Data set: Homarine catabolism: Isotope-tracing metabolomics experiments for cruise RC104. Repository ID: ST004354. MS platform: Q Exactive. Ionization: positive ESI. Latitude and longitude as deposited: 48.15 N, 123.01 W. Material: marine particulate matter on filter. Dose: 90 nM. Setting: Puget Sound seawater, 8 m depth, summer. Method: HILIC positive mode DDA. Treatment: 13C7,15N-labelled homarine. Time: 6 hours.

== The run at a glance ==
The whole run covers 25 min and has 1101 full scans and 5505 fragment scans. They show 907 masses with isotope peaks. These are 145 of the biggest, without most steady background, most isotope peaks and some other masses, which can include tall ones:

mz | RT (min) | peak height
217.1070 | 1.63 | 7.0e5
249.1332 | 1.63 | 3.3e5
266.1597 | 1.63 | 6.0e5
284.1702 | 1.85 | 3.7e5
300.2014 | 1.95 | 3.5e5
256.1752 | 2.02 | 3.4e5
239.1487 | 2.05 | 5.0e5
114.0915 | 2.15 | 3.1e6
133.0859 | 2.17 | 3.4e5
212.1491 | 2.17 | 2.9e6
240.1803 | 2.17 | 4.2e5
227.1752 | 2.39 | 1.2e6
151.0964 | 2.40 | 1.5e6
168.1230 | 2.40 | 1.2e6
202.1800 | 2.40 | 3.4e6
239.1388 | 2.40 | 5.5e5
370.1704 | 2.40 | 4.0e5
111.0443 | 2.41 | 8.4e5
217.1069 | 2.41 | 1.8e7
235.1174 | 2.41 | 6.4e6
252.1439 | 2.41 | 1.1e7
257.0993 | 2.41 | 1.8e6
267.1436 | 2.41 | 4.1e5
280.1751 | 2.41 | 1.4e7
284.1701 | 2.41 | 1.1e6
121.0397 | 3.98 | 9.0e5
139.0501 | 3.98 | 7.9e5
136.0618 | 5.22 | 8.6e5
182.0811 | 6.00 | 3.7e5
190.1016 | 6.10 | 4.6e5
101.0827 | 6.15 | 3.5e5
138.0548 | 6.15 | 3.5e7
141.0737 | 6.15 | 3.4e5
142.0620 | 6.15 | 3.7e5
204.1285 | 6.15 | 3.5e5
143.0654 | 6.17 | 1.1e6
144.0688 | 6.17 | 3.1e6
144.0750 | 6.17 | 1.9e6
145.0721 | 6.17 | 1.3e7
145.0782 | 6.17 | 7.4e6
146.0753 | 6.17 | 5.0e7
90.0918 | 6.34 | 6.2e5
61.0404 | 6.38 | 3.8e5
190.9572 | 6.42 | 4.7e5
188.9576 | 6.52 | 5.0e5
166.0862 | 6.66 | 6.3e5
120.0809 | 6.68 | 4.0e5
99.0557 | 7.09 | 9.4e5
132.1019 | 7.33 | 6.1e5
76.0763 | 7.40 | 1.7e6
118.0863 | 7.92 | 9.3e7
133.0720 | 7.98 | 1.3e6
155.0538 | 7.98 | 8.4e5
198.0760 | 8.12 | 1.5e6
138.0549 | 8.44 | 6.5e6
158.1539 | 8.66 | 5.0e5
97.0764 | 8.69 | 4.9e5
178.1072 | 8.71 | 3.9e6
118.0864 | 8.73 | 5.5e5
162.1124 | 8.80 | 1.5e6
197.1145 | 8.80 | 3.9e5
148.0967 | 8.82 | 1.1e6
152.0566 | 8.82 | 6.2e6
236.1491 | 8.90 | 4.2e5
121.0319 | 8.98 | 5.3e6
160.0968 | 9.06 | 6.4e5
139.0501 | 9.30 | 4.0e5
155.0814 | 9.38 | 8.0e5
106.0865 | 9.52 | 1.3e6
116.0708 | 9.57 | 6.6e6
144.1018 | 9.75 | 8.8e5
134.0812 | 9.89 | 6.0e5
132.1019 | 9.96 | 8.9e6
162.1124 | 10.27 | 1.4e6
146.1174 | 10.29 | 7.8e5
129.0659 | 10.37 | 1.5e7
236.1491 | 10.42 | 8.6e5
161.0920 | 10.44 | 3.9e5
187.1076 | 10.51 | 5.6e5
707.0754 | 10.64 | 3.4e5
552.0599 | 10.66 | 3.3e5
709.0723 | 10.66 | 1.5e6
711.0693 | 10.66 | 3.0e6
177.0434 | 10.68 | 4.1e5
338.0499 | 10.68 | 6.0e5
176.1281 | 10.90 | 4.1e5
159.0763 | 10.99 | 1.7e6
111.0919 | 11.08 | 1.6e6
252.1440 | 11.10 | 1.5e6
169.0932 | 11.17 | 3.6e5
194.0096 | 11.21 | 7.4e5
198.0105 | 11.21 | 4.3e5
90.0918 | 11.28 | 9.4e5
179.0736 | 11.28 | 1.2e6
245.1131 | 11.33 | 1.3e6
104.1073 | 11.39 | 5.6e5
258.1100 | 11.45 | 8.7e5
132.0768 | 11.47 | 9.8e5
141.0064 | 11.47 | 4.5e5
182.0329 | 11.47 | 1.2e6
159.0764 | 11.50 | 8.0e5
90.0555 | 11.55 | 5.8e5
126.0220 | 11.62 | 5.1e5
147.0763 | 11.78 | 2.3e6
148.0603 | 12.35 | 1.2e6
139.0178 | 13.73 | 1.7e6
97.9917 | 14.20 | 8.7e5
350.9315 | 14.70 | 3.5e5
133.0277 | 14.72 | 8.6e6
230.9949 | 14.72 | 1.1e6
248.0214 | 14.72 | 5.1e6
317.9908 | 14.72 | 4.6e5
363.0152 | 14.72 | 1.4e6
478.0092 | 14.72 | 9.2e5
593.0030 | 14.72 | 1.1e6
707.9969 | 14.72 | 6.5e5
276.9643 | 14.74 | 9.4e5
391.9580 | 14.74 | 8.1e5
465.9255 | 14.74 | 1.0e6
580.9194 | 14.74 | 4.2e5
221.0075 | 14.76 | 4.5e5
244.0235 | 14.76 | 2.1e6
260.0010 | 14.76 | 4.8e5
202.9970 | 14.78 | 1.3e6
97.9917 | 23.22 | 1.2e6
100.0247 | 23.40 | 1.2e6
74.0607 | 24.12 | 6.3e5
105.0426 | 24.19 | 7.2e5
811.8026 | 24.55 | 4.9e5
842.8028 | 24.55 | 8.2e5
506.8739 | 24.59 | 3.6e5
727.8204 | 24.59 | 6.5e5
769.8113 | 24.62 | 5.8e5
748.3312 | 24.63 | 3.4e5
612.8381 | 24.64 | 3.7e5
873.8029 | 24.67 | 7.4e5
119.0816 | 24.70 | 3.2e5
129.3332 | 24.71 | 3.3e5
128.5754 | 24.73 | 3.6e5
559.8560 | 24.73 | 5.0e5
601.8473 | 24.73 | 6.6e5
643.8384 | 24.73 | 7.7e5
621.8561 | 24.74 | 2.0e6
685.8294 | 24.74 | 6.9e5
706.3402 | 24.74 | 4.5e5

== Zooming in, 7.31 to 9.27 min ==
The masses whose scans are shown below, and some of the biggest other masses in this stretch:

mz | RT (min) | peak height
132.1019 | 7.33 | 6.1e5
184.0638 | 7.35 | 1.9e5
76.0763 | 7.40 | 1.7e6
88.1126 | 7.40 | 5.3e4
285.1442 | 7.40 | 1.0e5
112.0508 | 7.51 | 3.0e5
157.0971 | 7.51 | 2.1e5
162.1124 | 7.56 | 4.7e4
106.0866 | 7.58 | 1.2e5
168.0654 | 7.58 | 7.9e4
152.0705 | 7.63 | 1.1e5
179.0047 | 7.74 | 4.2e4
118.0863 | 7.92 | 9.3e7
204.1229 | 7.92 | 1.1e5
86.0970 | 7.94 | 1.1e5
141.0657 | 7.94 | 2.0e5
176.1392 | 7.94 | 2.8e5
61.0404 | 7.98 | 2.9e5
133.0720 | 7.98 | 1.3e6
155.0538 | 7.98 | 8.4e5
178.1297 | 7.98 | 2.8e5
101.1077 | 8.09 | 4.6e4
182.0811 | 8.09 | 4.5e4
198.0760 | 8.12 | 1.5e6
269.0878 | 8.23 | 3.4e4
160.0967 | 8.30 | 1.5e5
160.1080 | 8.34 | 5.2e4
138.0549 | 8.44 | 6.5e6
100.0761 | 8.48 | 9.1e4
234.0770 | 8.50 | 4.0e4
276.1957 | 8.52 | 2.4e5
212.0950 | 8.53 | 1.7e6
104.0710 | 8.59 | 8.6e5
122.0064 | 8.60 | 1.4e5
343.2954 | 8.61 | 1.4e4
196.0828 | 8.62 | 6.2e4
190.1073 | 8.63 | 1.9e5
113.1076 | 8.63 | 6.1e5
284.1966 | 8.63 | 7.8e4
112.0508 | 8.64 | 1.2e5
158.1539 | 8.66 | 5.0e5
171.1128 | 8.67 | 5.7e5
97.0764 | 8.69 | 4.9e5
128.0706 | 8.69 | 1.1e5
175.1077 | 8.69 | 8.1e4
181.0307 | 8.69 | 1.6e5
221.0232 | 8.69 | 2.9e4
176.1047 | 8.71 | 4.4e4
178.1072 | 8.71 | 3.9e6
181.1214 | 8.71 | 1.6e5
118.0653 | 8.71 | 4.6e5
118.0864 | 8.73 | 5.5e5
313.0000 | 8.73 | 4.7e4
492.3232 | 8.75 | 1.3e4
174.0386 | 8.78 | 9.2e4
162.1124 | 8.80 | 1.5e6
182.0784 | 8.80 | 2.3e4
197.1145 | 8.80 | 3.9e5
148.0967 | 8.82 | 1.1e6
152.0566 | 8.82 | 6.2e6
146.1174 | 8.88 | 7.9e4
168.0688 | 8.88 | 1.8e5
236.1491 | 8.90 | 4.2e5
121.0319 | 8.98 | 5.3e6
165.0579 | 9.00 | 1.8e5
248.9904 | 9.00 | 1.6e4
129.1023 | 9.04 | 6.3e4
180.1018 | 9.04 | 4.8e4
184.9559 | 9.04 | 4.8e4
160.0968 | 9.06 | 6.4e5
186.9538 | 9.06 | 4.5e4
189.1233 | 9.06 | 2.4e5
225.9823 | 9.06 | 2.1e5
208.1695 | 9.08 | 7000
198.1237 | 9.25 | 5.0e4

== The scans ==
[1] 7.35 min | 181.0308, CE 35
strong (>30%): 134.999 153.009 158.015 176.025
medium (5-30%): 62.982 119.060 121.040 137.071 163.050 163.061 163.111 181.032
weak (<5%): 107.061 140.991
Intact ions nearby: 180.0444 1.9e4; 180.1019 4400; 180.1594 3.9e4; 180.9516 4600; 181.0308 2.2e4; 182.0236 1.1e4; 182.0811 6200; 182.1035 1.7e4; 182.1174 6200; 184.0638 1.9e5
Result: Low-mass fragments fit 119.060 C7H7N2+. No confident formula. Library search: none.

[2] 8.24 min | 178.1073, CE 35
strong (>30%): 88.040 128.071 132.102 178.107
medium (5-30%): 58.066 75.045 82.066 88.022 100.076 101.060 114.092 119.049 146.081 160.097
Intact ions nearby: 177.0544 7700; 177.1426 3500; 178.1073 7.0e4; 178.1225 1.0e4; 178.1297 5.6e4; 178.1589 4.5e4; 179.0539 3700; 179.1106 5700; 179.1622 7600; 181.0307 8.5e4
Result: Likely formula C7H15NO4 ([M+H]+, ion C7H16NO4+). Likely class: Carboxylic acids and derivatives.
Assigned peaks:
  58.066 = C3H8N+
  75.045 = C3H7O2+
  82.066 = C5H8N+
  88.040 = C3H6NO2+ loss of C4H10O2
  100.076 = C5H10NO+ loss of C2H6O3
  101.060 = C5H9O2+ loss of C2H7NO2
  114.092 = C6H12NO+ loss of CH2O2 + H2O
  128.071 = C6H10NO2+
  132.102 = C6H14NO2+ loss of CH2O2
  146.081 = C6H12NO3+ loss of CH4O
  160.097 = C7H14NO3+ loss of H2O
  178.107 = precursor

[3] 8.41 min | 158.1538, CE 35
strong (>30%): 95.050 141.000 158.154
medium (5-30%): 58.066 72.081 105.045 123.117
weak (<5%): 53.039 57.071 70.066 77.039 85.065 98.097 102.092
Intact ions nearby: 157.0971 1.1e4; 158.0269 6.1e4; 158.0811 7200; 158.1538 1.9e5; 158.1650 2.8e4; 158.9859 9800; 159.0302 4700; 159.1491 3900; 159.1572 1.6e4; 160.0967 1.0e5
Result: Ion formula probably C9H20NO+. This spectrum alone may not be enough to confirm it. Some main peaks are unassigned, so the spectrum may be mixed.

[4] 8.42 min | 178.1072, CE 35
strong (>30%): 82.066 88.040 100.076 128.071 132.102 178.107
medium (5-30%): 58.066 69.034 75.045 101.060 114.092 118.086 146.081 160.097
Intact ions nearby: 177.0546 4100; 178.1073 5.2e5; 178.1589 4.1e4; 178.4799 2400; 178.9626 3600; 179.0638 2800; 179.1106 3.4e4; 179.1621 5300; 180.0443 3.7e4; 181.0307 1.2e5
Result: Likely formula C7H15NO4 ([M+H]+, ion C7H16NO4+). Likely class: Carboxylic acids and derivatives.
Assigned peaks:
  58.066 = C3H8N+
  69.034 = C4H5O+
  75.045 = C3H7O2+
  82.066 = C5H8N+
  88.040 = C3H6NO2+ loss of C4H10O2
  100.076 = C5H10NO+ loss of C2H6O3
  101.060 = C5H9O2+ loss of C2H7NO2
  114.092 = C6H12NO+ loss of CH2O2 + H2O
  118.086 = C5H12NO2+ loss of C2H4O2
  128.071 = C6H10NO2+
  132.102 = C6H14NO2+ loss of CH2O2
  146.081 = C6H12NO3+ loss of CH4O
  160.097 = C7H14NO3+ loss of H2O
  178.107 = precursor

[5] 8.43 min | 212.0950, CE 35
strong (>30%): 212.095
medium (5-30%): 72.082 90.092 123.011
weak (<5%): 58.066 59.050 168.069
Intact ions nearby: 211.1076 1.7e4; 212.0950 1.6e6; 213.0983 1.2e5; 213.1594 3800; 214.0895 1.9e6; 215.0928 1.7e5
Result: Composition C7H18NO4S+; not identified further. Likely class: Organic sulfonic acids and derivatives.
Assigned peaks:
  58.066 = C3H8N+
  59.050 = C3H7O+
  72.082 = C4H10N+
  90.092 = C4H12NO+
  123.011 = C3H7O3S+ loss of C4H11NO
  168.069 = C5H14NO3S+ loss of C2H4O
  212.095 = precursor

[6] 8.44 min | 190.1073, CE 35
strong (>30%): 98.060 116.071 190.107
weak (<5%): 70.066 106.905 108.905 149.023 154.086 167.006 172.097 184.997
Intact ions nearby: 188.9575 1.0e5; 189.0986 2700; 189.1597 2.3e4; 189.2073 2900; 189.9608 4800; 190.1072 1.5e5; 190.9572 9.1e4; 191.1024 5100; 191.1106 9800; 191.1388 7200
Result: Composition C8H16NO4+; not identified further.
Assigned peaks:
  70.066 = C4H8N+
  98.060 = C5H8NO+ loss of C3H8O3
  116.071 = C5H10NO2+ loss of C3H6O2
  190.107 = precursor

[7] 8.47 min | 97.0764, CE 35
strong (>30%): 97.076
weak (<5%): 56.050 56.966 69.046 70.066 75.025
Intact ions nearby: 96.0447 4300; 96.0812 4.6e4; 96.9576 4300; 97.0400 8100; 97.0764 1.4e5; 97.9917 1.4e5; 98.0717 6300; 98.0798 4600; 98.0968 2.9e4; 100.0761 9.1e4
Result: Ion formula probably C5H9N2+.
Assigned peaks:
  56.050 = C3H6N+ loss of C2H3N
  69.046 = C3H5N2+ loss of C2H4
  70.066 = C4H8N+ loss of HCN
  97.076 = precursor

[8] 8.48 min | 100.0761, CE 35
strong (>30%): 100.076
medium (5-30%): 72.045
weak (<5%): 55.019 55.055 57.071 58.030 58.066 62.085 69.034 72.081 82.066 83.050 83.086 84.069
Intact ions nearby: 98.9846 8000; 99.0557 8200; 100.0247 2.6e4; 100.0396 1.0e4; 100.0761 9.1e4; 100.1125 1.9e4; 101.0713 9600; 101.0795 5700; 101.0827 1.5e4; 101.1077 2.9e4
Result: Likely formula C5H9NO ([M+H]+, ion C5H10NO+).
Chance of each structure for C5H9NO [M+H]+:
  0.17 Butyl isocyanate, CCCCN=C=O
  0.07 4-ethylazetidin-2-one, CCC1CC(=O)N1
  0.76 something else
Assigned peaks:
  55.019 = C3H3O+ loss of C2H7N
  55.055 = C4H7+ loss of CH3NO
  57.071 = C4H9+ loss of HNCO
  58.030 = C2H4NO+ loss of C3H6
  58.066 = C3H8N+ loss of C2H2O
  69.034 = C4H5O+ loss of CH5N
  72.045 = C3H6NO+ loss of C2H4
  72.081 = C4H10N+ loss of CO
  82.066 = C5H8N+ loss of H2O
  83.050 = C5H7O+ loss of NH3
  100.076 = precursor

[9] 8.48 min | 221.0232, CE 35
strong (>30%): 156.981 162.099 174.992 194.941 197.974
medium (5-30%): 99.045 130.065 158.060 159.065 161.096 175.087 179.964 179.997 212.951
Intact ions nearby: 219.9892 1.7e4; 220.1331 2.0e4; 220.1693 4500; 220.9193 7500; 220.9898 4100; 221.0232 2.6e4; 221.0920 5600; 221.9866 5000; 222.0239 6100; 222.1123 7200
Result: Reads as inorganic or metal-containing ion. This scan alone may not settle the call.

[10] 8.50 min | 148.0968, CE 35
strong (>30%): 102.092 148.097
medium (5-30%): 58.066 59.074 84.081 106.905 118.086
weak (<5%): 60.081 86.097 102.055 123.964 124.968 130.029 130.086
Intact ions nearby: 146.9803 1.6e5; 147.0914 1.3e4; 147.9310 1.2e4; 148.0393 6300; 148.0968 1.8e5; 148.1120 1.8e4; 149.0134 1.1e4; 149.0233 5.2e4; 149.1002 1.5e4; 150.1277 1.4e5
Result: Composition C6H14NO3+; not identified further. Likely class: Carboxylic acids and derivatives.
Assigned peaks:
  58.066 = C3H8N+ loss of C3H6O3
  60.081 = C3H10N+ loss of C3H4O3
  84.081 = C5H10N+ loss of CH2O2 + H2O
  86.097 = C5H12N+ loss of CH2O3
  102.055 = C4H8NO2+ loss of C2H6O
  102.092 = C5H12NO+ loss of CH2O2
  118.086 = C5H12NO2+ loss of CH2O
  130.086 = C6H12NO2+ loss of H2O
  148.097 = precursor

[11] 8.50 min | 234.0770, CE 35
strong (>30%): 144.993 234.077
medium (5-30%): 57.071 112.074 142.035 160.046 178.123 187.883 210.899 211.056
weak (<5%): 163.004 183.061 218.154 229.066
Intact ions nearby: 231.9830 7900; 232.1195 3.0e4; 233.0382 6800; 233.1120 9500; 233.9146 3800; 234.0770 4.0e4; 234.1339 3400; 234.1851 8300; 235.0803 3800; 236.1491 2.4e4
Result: Composition C7H17NNaO4S+; not identified further. Another ion of the same compound would help confirm this.
Assigned peaks:
  57.071 = C4H9+
  112.074 = C4H11NNaO+
  144.993 = C3H6NaO3S+ loss of C4H11NO
  163.004 = C3H8NaO4S+ loss of C4H9N
  234.077 = precursor

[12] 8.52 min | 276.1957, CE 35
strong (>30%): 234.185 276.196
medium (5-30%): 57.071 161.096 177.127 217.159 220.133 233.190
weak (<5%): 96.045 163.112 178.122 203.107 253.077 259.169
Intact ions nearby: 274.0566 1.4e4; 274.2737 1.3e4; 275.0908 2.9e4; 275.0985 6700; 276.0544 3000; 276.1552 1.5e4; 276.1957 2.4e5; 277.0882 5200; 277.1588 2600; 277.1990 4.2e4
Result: Composition C17H26NO2+; not identified further.
Chance of each structure for C17H25NO2 [M+H]+:
  0.10 CC(C)(C)c1cc(C2CC(=O)N2)cc(C(C)(C)C)c1O (in silico)
  0.03 3-(3,5-ditert-butyl-2-hydroxyphenyl)prop-2-enamide, CC(C)(C)c1cc(C=CC(N)=O)c(O)c(C(C)(C)C)c1
  0.87 something else
Assigned peaks:
  57.071 = C4H9+
  161.096 = C11H13O+
  177.127 = C12H17O+ loss of C5H9NO
  217.159 = C15H21O+ loss of C2H5NO
  220.133 = C13H18NO2+ loss of C4H8
  233.190 = C16H25O+ loss of HNCO
  234.185 = C15H24NO+ loss of C2H2O
  259.169 = C17H23O2+ loss of NH3
  276.196 = precursor

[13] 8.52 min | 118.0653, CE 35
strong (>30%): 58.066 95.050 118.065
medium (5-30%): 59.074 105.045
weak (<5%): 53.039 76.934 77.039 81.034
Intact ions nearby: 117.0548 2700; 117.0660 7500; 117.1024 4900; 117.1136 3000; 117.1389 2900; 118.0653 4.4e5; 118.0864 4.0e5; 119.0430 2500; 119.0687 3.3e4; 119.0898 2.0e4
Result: Composition C8H8N+; not identified further.

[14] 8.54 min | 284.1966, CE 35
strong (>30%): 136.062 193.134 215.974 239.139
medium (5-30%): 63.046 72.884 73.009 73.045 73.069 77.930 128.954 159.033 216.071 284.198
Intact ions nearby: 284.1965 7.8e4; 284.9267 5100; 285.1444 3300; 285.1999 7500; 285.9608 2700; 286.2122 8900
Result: Ion formula probably C14H26N3O3+. This scan alone may not settle the call.

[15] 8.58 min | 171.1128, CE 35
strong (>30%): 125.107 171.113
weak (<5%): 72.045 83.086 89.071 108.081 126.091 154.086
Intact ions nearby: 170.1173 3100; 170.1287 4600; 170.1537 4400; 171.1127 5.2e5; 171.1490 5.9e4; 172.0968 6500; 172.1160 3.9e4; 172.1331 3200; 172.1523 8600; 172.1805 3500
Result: Likely formula C8H14N2O2 ([M+H]+, ion C8H15N2O2+). Likely class: Carboxylic acids and derivatives.
Assigned peaks:
  72.045 = C3H6NO+ loss of C5H9NO
  89.071 = C3H9N2O+ loss of C5H6O
  125.107 = C7H13N2+ loss of CH2O2
  154.086 = C8H12NO2+ loss of NH3
  171.113 = precursor

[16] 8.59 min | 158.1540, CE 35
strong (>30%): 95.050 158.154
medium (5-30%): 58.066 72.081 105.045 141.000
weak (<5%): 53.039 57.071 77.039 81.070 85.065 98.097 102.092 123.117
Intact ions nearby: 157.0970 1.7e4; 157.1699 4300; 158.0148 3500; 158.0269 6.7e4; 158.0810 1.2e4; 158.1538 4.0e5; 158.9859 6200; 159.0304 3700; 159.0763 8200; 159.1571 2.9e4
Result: Ion formula probably C9H20NO+. This spectrum alone may not be enough to confirm it.

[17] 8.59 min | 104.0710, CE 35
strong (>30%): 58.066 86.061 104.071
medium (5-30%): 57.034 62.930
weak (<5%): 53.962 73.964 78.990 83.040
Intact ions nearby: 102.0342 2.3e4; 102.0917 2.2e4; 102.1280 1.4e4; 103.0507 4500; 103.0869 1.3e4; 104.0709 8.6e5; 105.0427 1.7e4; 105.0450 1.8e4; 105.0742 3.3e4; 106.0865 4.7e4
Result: [M+H]+ of C4H9NO2, probably 3-aminoisobutanoic acid, CC(CN)C(=O)O.
Chance of each structure for C4H9NO2 [M+H]+:
  0.78 3-aminoisobutanoic acid, CC(CN)C(=O)O
  0.22 something else
Assigned peaks:
  57.034 = C3H5O+ loss of CH5NO
  58.066 = C3H8N+ loss of CH2O2
  86.061 = C4H8NO+ loss of H2O
  104.071 = precursor

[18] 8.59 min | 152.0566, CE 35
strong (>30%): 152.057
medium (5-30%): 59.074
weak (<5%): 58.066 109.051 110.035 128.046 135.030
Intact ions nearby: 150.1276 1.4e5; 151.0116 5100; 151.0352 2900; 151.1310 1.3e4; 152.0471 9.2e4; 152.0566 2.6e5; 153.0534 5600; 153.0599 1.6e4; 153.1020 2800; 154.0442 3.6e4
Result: Mass differences fit NH3 to 135.030, HNCO to 109.051. Low-mass fragments fit 135.030 C5H3N4O+, 110.035 C4H4N3O+, 109.051 C4H5N4+. No confident formula. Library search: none.

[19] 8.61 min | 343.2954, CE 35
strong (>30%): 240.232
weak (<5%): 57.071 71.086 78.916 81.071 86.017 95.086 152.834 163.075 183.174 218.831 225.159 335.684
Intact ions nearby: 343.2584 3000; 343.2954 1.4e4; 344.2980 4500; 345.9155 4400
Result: Composition C19H39N2O3+; not identified further.
Assigned peaks:
  240.232 = C15H30NO+

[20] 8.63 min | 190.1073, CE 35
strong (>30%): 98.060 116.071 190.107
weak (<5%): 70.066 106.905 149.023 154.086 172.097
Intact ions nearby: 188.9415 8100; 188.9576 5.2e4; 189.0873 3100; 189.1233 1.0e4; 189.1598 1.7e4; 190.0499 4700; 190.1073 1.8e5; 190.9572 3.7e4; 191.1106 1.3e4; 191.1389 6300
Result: Composition C8H16NO4+; not identified further. Likely class: Carboxylic acids and derivatives.
Assigned peaks:
  98.060 = C5H8NO+ loss of C3H8O3
  116.071 = C5H10NO2+ loss of C3H6O2
  190.107 = precursor

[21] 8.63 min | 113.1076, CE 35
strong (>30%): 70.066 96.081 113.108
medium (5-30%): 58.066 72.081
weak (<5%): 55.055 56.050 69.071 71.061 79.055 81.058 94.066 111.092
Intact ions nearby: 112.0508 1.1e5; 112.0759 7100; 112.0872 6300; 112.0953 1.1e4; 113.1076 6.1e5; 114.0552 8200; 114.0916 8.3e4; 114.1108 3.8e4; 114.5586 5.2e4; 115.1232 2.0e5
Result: Likely formula C6H12N2 ([M+H]+, ion C6H13N2+).
Assigned peaks:
  56.050 = C3H6N+ loss of C3H7N
  58.066 = C3H8N+ loss of C3H5N
  70.066 = C4H8N+ loss of C2H5N
  72.081 = C4H10N+ loss of C2H3N
  96.081 = C6H10N+ loss of NH3
  113.108 = precursor

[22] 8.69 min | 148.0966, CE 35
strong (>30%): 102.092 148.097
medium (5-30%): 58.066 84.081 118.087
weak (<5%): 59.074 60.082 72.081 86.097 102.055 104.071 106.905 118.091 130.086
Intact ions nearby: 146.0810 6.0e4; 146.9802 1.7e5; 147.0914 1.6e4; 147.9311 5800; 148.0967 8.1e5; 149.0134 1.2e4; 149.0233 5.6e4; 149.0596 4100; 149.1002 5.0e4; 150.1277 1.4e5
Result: Composition C6H14NO3+; not identified further.
Assigned peaks:
  58.066 = C3H8N+ loss of C3H6O3
  84.081 = C5H10N+ loss of CH2O2 + H2O
  102.055 = C4H8NO2+ loss of C2H6O
  102.092 = C5H12NO+ loss of CH2O2
  118.087 = C5H12NO2+ loss of CH2O
  148.097 = precursor

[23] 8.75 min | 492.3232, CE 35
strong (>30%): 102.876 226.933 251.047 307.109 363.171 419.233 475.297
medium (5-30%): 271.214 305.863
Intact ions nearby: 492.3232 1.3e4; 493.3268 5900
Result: Composition C28H47NO4P+; not identified further. This scan alone may not settle the call.

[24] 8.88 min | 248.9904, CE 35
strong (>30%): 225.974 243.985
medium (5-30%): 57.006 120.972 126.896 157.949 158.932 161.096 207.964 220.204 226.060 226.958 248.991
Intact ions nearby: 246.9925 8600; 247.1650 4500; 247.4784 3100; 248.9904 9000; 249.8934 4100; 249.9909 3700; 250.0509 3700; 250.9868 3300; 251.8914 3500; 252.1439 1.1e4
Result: Reads as inorganic or metal-containing ion.

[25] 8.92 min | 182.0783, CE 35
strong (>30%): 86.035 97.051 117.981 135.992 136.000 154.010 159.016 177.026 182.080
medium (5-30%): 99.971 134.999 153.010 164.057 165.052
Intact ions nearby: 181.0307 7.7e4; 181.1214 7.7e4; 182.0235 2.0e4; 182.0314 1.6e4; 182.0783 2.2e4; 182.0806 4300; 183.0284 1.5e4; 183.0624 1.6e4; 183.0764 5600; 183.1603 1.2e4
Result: Likely magnesium adduct ion: MgC6H12N3O2+. The spectrum may be mixed.

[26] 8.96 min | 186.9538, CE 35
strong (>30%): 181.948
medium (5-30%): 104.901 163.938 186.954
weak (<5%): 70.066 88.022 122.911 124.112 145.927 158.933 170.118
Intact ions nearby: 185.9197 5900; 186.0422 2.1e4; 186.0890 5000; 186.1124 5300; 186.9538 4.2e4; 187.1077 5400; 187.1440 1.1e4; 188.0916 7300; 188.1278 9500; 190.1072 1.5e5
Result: Reads as inorganic or metal-containing ion.

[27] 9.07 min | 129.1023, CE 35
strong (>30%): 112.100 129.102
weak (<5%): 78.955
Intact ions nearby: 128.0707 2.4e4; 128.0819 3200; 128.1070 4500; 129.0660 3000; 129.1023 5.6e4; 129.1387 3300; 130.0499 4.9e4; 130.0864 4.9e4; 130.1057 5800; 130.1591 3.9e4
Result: Composition C6H13N2O+; not identified further. This scan alone may not settle the call.

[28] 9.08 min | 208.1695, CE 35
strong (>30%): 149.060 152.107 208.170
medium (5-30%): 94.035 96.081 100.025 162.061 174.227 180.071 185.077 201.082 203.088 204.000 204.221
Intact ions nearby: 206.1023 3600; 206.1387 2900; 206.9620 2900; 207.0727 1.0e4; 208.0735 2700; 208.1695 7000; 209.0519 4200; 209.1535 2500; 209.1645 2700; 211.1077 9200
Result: Ion formula probably C13H22NO+.

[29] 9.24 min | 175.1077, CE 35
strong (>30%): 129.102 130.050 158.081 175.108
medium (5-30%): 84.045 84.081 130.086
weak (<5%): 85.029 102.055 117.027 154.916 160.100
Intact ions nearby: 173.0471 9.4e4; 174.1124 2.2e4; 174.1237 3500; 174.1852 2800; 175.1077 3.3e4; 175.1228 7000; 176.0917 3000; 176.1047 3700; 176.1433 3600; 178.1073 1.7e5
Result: Likely formula C7H14N2O3 ([M+H]+, ion C7H15N2O3+). Likely class: Carboxylic acids and derivatives.
Chance of each structure for C7H14N2O3 [M+H]+:
  0.07 5-amino-2-(dimethylamino)-5-oxopentanoic acid, CN(C)C(CCC(N)=O)C(=O)O
  0.04 Glutamine, N-ethyl-, CCNC(CCC(N)=O)C(=O)O
  0.03 Theanine, CCNC(=O)CCC(N)C(=O)O
  0.86 something else
Assigned peaks:
  84.045 = C4H6NO+ loss of C3H9NO2
  84.081 = C5H10N+ loss of C2H5NO3
  85.029 = C4H5O2+ loss of C3H10N2O
  102.055 = C4H8NO2+ loss of C3H7NO
  129.102 = C6H13N2O+ loss of CH2O2
  130.050 = C5H8NO3+ loss of C2H7N
  130.086 = C6H12NO2+ loss of CH3NO
  158.081 = C7H12NO3+ loss of NH3
  175.108 = precursor

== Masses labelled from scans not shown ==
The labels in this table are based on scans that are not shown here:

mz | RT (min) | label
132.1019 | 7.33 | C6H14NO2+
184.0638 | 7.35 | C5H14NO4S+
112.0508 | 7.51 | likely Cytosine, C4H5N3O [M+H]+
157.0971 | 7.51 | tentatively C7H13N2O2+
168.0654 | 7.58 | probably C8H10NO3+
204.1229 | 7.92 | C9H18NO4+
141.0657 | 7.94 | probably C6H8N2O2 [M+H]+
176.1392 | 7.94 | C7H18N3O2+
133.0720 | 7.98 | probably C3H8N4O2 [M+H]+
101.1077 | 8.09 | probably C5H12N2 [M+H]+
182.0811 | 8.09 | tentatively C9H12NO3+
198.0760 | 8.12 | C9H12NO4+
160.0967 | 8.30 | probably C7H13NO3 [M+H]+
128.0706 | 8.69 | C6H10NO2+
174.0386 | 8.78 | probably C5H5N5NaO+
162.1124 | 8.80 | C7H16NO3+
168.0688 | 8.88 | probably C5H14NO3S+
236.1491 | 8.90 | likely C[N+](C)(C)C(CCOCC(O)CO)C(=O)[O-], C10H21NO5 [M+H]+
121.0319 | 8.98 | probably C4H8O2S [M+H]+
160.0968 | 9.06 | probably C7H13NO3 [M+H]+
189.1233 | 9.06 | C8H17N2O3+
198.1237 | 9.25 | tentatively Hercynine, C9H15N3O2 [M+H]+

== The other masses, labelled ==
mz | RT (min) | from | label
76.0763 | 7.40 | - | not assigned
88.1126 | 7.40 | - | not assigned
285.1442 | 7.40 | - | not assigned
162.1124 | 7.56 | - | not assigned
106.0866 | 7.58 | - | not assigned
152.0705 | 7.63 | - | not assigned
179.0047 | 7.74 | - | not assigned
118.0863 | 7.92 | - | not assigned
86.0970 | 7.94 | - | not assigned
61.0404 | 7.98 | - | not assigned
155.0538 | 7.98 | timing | probably [M+Na]+ of the molecule that gives 133.0720 (C3H8N4O2)
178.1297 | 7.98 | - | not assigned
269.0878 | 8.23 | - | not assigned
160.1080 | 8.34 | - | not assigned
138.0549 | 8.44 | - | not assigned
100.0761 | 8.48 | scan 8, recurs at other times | probably C5H9NO [M+H]+ (perhaps background, or a peak's tail)
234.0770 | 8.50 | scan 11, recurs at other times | probably C7H17NNaO4S+ (perhaps background, or a peak's tail)
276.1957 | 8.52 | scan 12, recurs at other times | C17H26NO2+ (perhaps background, or a peak's tail)
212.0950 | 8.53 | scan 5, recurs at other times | C7H18NO4S+ (perhaps background, or a peak's tail)
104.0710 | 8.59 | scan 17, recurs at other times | likely 3-aminoisobutanoic acid, C4H9NO2 [M+H]+ (perhaps background, or a peak's tail)
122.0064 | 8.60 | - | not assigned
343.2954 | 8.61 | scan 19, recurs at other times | C19H39N2O3+ (perhaps background, or a peak's tail)
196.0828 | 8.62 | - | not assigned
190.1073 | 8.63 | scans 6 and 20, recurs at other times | C8H16NO4+ (perhaps background, or a peak's tail)
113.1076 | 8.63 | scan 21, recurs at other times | probably C6H12N2 [M+H]+ (perhaps background, or a peak's tail)
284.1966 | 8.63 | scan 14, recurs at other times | tentatively C14H26N3O3+ (perhaps background, or a peak's tail)
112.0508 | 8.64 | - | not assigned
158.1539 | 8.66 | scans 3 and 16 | tentatively C9H20NO+ (the spectrum may be mixed)
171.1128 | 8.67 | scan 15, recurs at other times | probably C8H14N2O2 [M+H]+ (perhaps background, or a peak's tail)
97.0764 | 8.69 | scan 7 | tentatively C5H9N2+
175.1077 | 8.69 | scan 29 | probably C7H14N2O3 [M+H]+
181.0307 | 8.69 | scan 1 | not assigned
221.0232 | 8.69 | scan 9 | probably an inorganic or metal-containing ion
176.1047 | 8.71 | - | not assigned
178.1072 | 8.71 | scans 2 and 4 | probably C7H15NO4 [M+H]+
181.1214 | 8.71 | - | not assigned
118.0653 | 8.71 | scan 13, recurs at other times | probably C8H8N+ (perhaps background, or a peak's tail)
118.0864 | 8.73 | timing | probably an in-source fragment of the molecule that gives 148.0967 (C6H14NO3+)
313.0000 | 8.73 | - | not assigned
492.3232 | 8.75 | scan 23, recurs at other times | probably C28H47NO4P+ (perhaps background, or a peak's tail)
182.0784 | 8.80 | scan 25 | probably a magnesium adduct ion
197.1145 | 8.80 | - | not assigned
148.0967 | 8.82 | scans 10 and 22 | C6H14NO3+
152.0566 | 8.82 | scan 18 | not assigned
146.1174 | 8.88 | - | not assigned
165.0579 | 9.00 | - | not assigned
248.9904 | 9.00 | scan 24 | probably an inorganic or metal-containing ion
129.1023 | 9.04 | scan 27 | probably C6H13N2O+
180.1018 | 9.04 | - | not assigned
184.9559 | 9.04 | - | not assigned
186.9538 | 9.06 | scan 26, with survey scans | probably an isotope peak of 184.9559
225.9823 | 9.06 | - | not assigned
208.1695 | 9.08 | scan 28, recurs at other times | tentatively C13H22NO+ (perhaps background, or a peak's tail)

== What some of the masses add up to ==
- At 7.98 min, 2 masses probably come from one molecule, C3H8N4O2: 133.0720 [M+H]+ and 155.0538 [M+Na]+.